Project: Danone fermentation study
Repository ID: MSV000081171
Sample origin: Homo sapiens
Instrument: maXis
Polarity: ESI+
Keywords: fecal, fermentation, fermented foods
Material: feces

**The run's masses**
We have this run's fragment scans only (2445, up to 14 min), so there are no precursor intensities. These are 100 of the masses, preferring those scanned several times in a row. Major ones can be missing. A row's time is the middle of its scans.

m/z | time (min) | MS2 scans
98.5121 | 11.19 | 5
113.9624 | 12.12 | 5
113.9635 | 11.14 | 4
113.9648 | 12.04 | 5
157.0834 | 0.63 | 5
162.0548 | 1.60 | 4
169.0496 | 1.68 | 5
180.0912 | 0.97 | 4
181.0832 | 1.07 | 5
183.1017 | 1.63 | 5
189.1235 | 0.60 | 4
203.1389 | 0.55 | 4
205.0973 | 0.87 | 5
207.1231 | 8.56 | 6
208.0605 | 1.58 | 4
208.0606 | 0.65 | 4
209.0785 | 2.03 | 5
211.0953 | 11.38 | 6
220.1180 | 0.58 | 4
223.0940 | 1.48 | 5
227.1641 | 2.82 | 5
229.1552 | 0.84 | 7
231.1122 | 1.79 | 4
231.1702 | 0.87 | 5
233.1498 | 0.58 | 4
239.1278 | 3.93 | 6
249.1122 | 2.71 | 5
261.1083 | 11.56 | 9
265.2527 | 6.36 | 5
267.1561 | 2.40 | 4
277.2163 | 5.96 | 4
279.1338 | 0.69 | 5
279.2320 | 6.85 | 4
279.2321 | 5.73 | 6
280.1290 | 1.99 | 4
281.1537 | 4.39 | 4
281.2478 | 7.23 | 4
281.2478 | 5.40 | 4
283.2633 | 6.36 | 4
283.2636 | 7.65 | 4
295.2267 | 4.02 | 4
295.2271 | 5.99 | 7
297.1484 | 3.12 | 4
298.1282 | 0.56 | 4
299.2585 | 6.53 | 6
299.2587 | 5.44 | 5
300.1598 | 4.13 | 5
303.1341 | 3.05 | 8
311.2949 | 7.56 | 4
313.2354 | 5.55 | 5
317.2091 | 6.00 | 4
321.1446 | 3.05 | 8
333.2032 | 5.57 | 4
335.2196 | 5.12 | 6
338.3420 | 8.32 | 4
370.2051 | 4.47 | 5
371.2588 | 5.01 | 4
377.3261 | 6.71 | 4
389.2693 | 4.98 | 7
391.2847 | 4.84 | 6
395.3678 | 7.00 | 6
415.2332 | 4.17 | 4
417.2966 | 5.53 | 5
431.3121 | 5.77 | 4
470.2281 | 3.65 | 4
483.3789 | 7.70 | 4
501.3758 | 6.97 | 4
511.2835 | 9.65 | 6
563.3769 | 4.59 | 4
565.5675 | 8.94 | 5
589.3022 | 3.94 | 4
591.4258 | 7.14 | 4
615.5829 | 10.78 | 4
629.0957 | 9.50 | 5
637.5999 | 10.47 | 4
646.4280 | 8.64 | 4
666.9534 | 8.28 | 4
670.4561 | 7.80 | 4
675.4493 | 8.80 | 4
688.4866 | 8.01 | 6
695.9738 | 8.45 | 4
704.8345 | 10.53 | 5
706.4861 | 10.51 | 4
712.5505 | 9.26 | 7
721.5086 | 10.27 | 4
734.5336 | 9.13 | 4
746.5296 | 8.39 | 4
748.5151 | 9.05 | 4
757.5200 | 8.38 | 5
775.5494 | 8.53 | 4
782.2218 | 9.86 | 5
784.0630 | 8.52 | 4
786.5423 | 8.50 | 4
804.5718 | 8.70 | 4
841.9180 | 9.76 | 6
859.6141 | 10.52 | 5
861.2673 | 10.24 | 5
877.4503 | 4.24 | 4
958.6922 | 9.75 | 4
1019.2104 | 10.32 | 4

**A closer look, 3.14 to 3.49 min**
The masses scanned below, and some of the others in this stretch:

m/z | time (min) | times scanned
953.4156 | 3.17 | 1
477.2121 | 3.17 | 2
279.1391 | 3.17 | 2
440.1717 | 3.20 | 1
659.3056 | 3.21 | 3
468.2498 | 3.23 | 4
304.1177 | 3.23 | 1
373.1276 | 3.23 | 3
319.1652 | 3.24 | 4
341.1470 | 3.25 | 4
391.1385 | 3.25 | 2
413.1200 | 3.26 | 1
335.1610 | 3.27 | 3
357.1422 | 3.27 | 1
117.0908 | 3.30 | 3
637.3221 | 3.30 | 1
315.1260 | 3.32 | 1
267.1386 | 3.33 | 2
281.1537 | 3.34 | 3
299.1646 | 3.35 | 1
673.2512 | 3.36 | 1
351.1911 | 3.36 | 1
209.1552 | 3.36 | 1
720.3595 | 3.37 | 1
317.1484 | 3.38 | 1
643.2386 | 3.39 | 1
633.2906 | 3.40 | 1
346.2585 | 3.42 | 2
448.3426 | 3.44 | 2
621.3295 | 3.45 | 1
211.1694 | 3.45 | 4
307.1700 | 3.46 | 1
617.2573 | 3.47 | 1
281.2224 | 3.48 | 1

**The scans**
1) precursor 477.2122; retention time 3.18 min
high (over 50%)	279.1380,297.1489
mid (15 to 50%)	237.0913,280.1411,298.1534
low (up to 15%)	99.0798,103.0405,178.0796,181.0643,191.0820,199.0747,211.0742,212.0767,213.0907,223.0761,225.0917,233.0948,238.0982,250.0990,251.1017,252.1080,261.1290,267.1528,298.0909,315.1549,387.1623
Likely formula C25H32O9 ([M+H]+, ion C25H33O9+). Estimated probability 0.97.
Peaks: m/z 297.1489 C19H21O3+ | m/z 279.1380 C19H19O2+ | m/z 237.0913 C16H13O2+ | m/z 225.0917 C15H13O2+ | m/z 223.0761 C15H11O2+ | m/z 199.0747 C13H11O2+ | m/z 181.0643 C13H9O+

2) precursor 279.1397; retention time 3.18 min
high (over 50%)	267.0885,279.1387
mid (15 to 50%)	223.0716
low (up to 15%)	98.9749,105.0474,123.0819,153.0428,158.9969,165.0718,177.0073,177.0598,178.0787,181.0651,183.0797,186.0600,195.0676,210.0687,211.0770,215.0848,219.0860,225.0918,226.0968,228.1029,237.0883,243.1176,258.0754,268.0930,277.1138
Composition C19H19O2+; not identified further. A better scan would help confirm this. Some main peaks are unassigned, so the spectrum may be mixed.

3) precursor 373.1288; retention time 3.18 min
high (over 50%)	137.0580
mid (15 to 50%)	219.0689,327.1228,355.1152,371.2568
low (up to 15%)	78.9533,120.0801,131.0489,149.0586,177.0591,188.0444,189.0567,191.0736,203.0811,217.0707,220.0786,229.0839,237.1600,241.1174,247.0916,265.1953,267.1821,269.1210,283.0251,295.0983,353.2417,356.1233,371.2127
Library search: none. No confident formula. Precursor loses CH2O2 to 327.1228. Fragments with one fitting formula: 120.0801 C8H10N+.

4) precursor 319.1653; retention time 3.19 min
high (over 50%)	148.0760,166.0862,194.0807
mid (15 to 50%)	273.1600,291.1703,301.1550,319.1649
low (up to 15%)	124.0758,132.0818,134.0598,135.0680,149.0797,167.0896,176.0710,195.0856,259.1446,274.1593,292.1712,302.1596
Likely formula C17H22N2O4 ([M+H]+, ion C17H23N2O4+). Estimated probability 0.96.
Peaks: m/z 319.1649 C17H23N2O4+ precursor | m/z 301.1550 C17H21N2O3+ loss of H2O | m/z 291.1703 C16H23N2O3+ loss of CO | m/z 273.1600 C16H21N2O2+ loss of CH2O2 | m/z 259.1446 C15H19N2O2+ loss of C2H4O2 | m/z 194.0807 C10H12NO3+ | m/z 176.0710 C10H10NO2+ | m/z 166.0862 C9H12NO2+ | m/z 148.0760 C9H10NO+ | m/z 134.0598 C8H8NO+

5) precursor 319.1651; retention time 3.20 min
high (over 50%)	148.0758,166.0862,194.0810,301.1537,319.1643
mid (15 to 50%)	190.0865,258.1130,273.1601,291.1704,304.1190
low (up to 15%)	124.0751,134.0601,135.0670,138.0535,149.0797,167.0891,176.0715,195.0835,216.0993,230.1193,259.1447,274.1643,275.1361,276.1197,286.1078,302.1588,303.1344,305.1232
Likely formula C17H22N2O4 ([M+H]+, ion C17H23N2O4+). Estimated probability 0.93.
Peaks: m/z 319.1643 C17H23N2O4+ precursor | m/z 301.1537 C17H21N2O3+ loss of H2O | m/z 291.1704 C16H23N2O3+ loss of CO | m/z 273.1601 C16H21N2O2+ loss of CH2O2 | m/z 259.1447 C15H19N2O2+ loss of C2H4O2 | m/z 258.1130 C15H16NO3+ loss of C2H7NO | m/z 194.0810 C10H12NO3+ | m/z 190.0865 C11H12NO2+ | m/z 176.0715 C10H10NO2+ | m/z 166.0862 C9H12NO2+ | m/z 148.0758 C9H10NO+ | m/z 134.0601 C8H8NO+ | m/z 124.0751 C7H10NO+

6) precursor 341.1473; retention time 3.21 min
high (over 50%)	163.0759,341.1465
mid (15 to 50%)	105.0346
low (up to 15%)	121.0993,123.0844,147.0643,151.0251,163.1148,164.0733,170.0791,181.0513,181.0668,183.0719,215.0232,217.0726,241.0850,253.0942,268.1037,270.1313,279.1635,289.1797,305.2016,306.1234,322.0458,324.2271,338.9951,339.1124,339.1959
Elutes with scan 4, and the two masses fit one molecule, C17H22N2O4, as [M+H]+ there and [M+Na]+ here. So this ion is probably C17H22N2NaO4+.
Peaks: m/z 341.1465 C17H22N2NaO4+ precursor | m/z 253.0942 C13H14N2NaO2+ loss of C4H8O2 | m/z 241.0850 C15H13O3+ | m/z 217.0726 C12H11NO3+• | m/z 170.0791 C6H13NNaO3+ | m/z 163.0759 C10H11O2+ | m/z 147.0643 C6H11O4+

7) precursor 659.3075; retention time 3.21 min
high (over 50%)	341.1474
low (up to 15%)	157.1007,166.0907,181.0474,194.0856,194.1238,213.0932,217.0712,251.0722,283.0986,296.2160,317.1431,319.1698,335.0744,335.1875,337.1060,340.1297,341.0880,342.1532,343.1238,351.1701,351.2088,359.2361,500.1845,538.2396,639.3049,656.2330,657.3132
Appears at about the same time as scan 4, and the two masses fit one molecule, C17H22N2O4, as [M+H]+ there and [2M+Na]+ here. The ion is then C34H44N4NaO8+.
Peaks: m/z 538.2396 C28H37NNaO8+ | m/z 351.1701 C21H23N2O3+ | m/z 335.1875 C20H23N4O+ | m/z 319.1698 C22H23O2+ | m/z 317.1431 C10H22N4NaO6+ | m/z 283.0986 C18H11N4+ | m/z 181.0474 C7H10NaO4+ | m/z 157.1007 C12H13+

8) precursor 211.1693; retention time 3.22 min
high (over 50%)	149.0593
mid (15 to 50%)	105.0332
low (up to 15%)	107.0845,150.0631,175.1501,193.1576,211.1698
Composition C13H23O2+; not identified further. A better scan would help confirm this. Some main peaks are unassigned, so the spectrum may be mixed.

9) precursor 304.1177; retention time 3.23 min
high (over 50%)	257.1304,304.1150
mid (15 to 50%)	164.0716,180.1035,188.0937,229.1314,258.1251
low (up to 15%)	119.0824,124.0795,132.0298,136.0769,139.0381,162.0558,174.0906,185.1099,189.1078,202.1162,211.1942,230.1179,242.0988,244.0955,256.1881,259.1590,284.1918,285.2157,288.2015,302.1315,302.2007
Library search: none. No confident formula. Precursor loses C2H4O2 to 244.0955, C2H2O3 to 230.1179.

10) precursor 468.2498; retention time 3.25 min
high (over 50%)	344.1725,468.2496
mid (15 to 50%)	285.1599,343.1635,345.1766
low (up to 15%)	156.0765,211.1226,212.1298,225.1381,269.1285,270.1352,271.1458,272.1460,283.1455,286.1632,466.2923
Composition C26H34N3O5+; not identified further. Possibly formed in the source. Estimated probability 0.91.
Peaks: m/z 468.2496 C26H34N3O5+ precursor | m/z 344.1725 C19H24N2O4+• | m/z 285.1599 C17H21N2O2+ | m/z 283.1455 C17H19N2O2+ | m/z 269.1285 C16H17N2O2+ | m/z 225.1381 C15H17N2+ | m/z 211.1226 C14H15N2+ | m/z 156.0765 C6H10N3O2+

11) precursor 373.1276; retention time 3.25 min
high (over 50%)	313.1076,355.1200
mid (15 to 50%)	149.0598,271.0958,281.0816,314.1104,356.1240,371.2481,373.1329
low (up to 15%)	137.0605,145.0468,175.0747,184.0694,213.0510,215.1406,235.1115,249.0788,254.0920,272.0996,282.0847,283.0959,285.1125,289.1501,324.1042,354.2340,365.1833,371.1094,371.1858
Best ion formula, uncertain: C20H21O7+. Estimated probability 0.70.
Peaks: m/z 313.1076 C18H17O5+ loss of C2H4O2 | m/z 285.1125 C17H17O4+ loss of C3H4O3 | m/z 283.0959 C17H15O4+ loss of C3H6O3 | m/z 281.0816 C17H13O4+ loss of C3H8O3 | m/z 271.0958 C16H15O4+ | m/z 235.1115 C17H15O+ | m/z 175.0747 C11H11O2+ | m/z 149.0598 C9H9O2+ | m/z 137.0605 C8H9O2+

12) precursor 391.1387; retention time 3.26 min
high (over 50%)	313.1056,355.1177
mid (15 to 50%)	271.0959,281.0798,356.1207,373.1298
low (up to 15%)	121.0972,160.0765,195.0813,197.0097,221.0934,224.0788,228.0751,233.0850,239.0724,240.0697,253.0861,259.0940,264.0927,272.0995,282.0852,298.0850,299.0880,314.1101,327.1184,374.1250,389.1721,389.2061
Likely formula C20H22O8 ([M+H]+, ion C20H23O8+). Estimated probability 0.84.
Peaks: m/z 373.1298 C20H21O7+ loss of H2O | m/z 355.1177 C20H19O6+ loss of 2 H2O | m/z 313.1056 C18H17O5+ loss of C2H6O3 | m/z 281.0798 C17H13O4+ | m/z 271.0959 C16H15O4+ | m/z 253.0861 C16H13O3+
Ranked candidates for C20H22O8 [M+H]+: COc1cc(CCC(=O)O)cc(-c2cc(CCC(=O)O)cc(OC)c2O)c1O 0.30 | COc1ccc(-c2c(CCC(=O)O)cc(OC)c(OC)c2OC)c(C(=O)O)c1 0.04 | not listed 0.66

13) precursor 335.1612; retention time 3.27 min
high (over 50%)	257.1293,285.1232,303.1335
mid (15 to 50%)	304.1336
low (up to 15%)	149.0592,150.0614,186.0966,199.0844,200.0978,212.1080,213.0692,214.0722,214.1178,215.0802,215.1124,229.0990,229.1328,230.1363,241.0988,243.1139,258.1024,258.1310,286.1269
Likely formula C17H22N2O5 ([M+H]+, ion C17H23N2O5+). Estimated probability 0.96.
Peaks: m/z 303.1335 C16H19N2O4+ loss of CH4O | m/z 285.1232 C16H17N2O3+ | m/z 257.1293 C15H17N2O2+ loss of C2H6O3 | m/z 243.1139 C14H15N2O2+ loss of C3H8O3 | m/z 229.1328 C14H17N2O+ | m/z 212.1080 C14H14NO+ | m/z 149.0592 C9H9O2+

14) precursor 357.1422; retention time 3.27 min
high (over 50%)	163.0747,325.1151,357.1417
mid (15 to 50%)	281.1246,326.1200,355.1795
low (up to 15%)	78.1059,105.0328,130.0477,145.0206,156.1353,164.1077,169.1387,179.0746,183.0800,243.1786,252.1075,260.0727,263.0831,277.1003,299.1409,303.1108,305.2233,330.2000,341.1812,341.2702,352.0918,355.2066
Comes out with scan 13, and the two masses fit one molecule, C17H22N2O5, as [M+H]+ there and [M+Na]+ here. The ion is then C17H22N2NaO5+.
Peaks: m/z 357.1417 C17H22N2NaO5+ precursor | m/z 325.1151 C16H18N2NaO4+ loss of CH4O | m/z 183.0800 C13H11O+ | m/z 164.1077 C10H14NO+ | m/z 163.0747 C10H11O2+ | m/z 130.0477 C3H9NNaO3+ | m/z 105.0328 C7H5O+

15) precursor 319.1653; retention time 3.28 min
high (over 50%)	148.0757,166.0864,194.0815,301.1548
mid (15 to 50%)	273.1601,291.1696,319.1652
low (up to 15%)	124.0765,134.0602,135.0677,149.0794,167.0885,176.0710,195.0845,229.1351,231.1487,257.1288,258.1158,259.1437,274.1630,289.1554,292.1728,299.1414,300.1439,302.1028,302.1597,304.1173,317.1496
Composition C17H23N2O4+; not identified further. Estimated probability 1.00.
Peaks: m/z 319.1652 C17H23N2O4+ precursor | m/z 301.1548 C17H21N2O3+ loss of H2O | m/z 291.1696 C16H23N2O3+ loss of CO | m/z 289.1554 C16H21N2O3+ loss of CH2O | m/z 273.1601 C16H21N2O2+ loss of CH2O2 | m/z 259.1437 C15H19N2O2+ loss of C2H4O2 | m/z 257.1288 C15H17N2O2+ loss of C2H6O2 | m/z 231.1487 C14H19N2O+ loss of C3H4O3 | m/z 194.0815 C10H12NO3+ | m/z 176.0710 C10H10NO2+ | m/z 166.0864 C9H12NO2+ | m/z 148.0757 C9H10NO+ | m/z 134.0602 C8H8NO+

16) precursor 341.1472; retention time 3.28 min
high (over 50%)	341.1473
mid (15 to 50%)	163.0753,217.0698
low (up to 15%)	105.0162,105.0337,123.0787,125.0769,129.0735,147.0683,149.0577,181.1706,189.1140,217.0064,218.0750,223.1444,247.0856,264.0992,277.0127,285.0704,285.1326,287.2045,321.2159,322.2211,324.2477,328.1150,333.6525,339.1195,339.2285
Elutes with scan 4, and the two masses fit one molecule, C17H22N2O4, as [M+H]+ there and [M+Na]+ here. The ion is then C17H22N2NaO4+.
Peaks: m/z 341.1473 C17H22N2NaO4+ precursor | m/z 223.1444 C12H19N2O2+ | m/z 217.0698 C10H12NNaO3+• | m/z 163.0753 C10H11O2+ | m/z 123.0787 C6H12NaO+ | m/z 105.0337 C7H5O+

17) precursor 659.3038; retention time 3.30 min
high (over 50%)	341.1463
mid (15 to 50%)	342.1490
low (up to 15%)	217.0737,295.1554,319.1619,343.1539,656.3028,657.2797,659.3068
Elutes with scan 4, and the two masses fit one molecule, C17H22N2O4, as [M+H]+ there and [2M+Na]+ here. So this ion is probably C34H44N4NaO8+.
Peaks: m/z 659.3068 C34H44N4NaO8+ precursor | m/z 217.0737 C13H10N2Na+

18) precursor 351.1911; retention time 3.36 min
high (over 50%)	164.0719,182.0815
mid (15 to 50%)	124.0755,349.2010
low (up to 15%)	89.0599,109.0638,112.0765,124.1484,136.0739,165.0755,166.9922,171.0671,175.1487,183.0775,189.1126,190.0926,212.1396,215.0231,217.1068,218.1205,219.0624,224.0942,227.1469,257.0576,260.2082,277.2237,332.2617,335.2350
Best ion formula, uncertain: C18H27N2O5+. Estimated probability 0.58.
Peaks: m/z 217.1068 C10H17O5+ | m/z 189.1126 C9H17O4+ | m/z 182.0815 C9H12NO3+ | m/z 175.1487 C13H19+ | m/z 124.0755 C7H10NO+ | m/z 112.0765 C6H10NO+

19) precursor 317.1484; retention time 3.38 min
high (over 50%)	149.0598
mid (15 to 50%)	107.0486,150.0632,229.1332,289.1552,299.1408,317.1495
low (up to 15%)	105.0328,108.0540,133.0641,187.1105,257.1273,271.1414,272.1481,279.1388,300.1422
Likely formula C17H20N2O4 ([M+H]+, ion C17H21N2O4+). Estimated probability 0.77.
Peaks: m/z 317.1495 C17H21N2O4+ precursor | m/z 289.1552 C16H21N2O3+ loss of CO | m/z 257.1273 C15H17N2O2+ loss of C2H4O2 | m/z 229.1332 C14H17N2O+ loss of C3H4O3 | m/z 149.0598 C9H9O2+ | m/z 133.0641 C9H9O+ | m/z 107.0486 C7H7O+ | m/z 105.0328 C7H5O+

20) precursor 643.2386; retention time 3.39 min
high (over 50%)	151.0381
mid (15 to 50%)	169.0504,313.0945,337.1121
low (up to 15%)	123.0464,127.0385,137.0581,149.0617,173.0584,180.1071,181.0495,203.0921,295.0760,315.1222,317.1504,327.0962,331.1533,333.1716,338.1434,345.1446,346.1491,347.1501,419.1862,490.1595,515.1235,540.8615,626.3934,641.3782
Composition C33H39O13+; not identified further. Estimated probability 0.92.
Peaks: m/z 419.1862 C26H27O5+ | m/z 347.1501 C19H23O6+ | m/z 337.1121 C13H21O10+ | m/z 331.1533 C19H23O5+ | m/z 315.1222 C18H19O5+ | m/z 295.0760 C21H11O2+ | m/z 203.0921 C9H15O5+ | m/z 181.0495 C9H9O4+ | m/z 169.0504 C8H9O4+ | m/z 151.0381 C8H7O3+ | m/z 127.0385 C6H7O3+

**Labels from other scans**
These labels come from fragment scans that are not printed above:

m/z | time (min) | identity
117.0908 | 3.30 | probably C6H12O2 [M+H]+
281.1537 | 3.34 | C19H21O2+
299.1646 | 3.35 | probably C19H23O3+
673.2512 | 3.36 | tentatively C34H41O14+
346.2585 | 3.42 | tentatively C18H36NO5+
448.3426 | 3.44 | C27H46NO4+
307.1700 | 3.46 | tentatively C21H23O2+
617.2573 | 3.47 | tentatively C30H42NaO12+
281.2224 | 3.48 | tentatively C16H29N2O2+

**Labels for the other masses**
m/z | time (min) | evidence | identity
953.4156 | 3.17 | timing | probably [2M+H]+ of the molecule that gives 477.2121 (C25H32O9)
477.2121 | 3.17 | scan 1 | probably C25H32O9 [M+H]+
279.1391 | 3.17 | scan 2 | probably C19H19O2+ (the spectrum may be mixed)
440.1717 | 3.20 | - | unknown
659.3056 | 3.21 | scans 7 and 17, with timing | probably [2M+Na]+ of the molecule that gives 319.1652 (C17H22N2O4)
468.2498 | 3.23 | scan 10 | probably C26H34N3O5+
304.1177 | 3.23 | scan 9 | unknown
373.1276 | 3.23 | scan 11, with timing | probably [M+H-H2O]+ of the molecule that gives 391.1385 (C20H22O8)
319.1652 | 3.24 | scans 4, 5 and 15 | probably C17H22N2O4 [M+H]+
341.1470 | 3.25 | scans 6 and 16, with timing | probably [M+Na]+ of the molecule that gives 319.1652 (C17H22N2O4)
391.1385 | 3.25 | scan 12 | probably C20H22O8 [M+H]+
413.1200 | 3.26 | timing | probably [M+Na]+ of the molecule that gives 391.1385 (C20H22O8)
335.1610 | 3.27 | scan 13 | probably C17H22N2O5 [M+H]+
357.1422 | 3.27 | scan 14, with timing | probably [M+Na]+ of the molecule that gives 335.1610 (C17H22N2O5)
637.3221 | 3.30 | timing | probably [2M+H]+ of the molecule that gives 319.1652 (C17H22N2O4)
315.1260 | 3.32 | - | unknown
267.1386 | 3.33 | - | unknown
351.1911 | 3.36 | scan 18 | tentatively C18H27N2O5+
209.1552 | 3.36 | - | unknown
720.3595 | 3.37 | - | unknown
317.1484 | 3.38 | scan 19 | probably C17H20N2O4 [M+H]+
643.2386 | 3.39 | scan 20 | C33H39O13+
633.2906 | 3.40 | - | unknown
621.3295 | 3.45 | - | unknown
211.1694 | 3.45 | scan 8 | probably C13H23O2+ (the spectrum may be mixed)

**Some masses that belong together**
- At 3.17 min, 2 masses probably come from one molecule, C25H32O9: 477.2121 [M+H]+ and 953.4156 [2M+H]+.
- At 3.24 min, 4 masses probably come from one molecule, C17H22N2O4: 319.1652 [M+H]+, 341.1470 [M+Na]+, 637.3221 [2M+H]+ and 659.3056 [2M+Na]+.
- At 3.25 min, 3 masses probably come from one molecule, C20H22O8: 391.1385 [M+H]+, 413.1200 [M+Na]+ and 373.1276 [M+H-H2O]+.
- At 3.27 min, 2 masses probably come from one molecule, C17H22N2O5: 335.1610 [M+H]+ and 357.1422 [M+Na]+.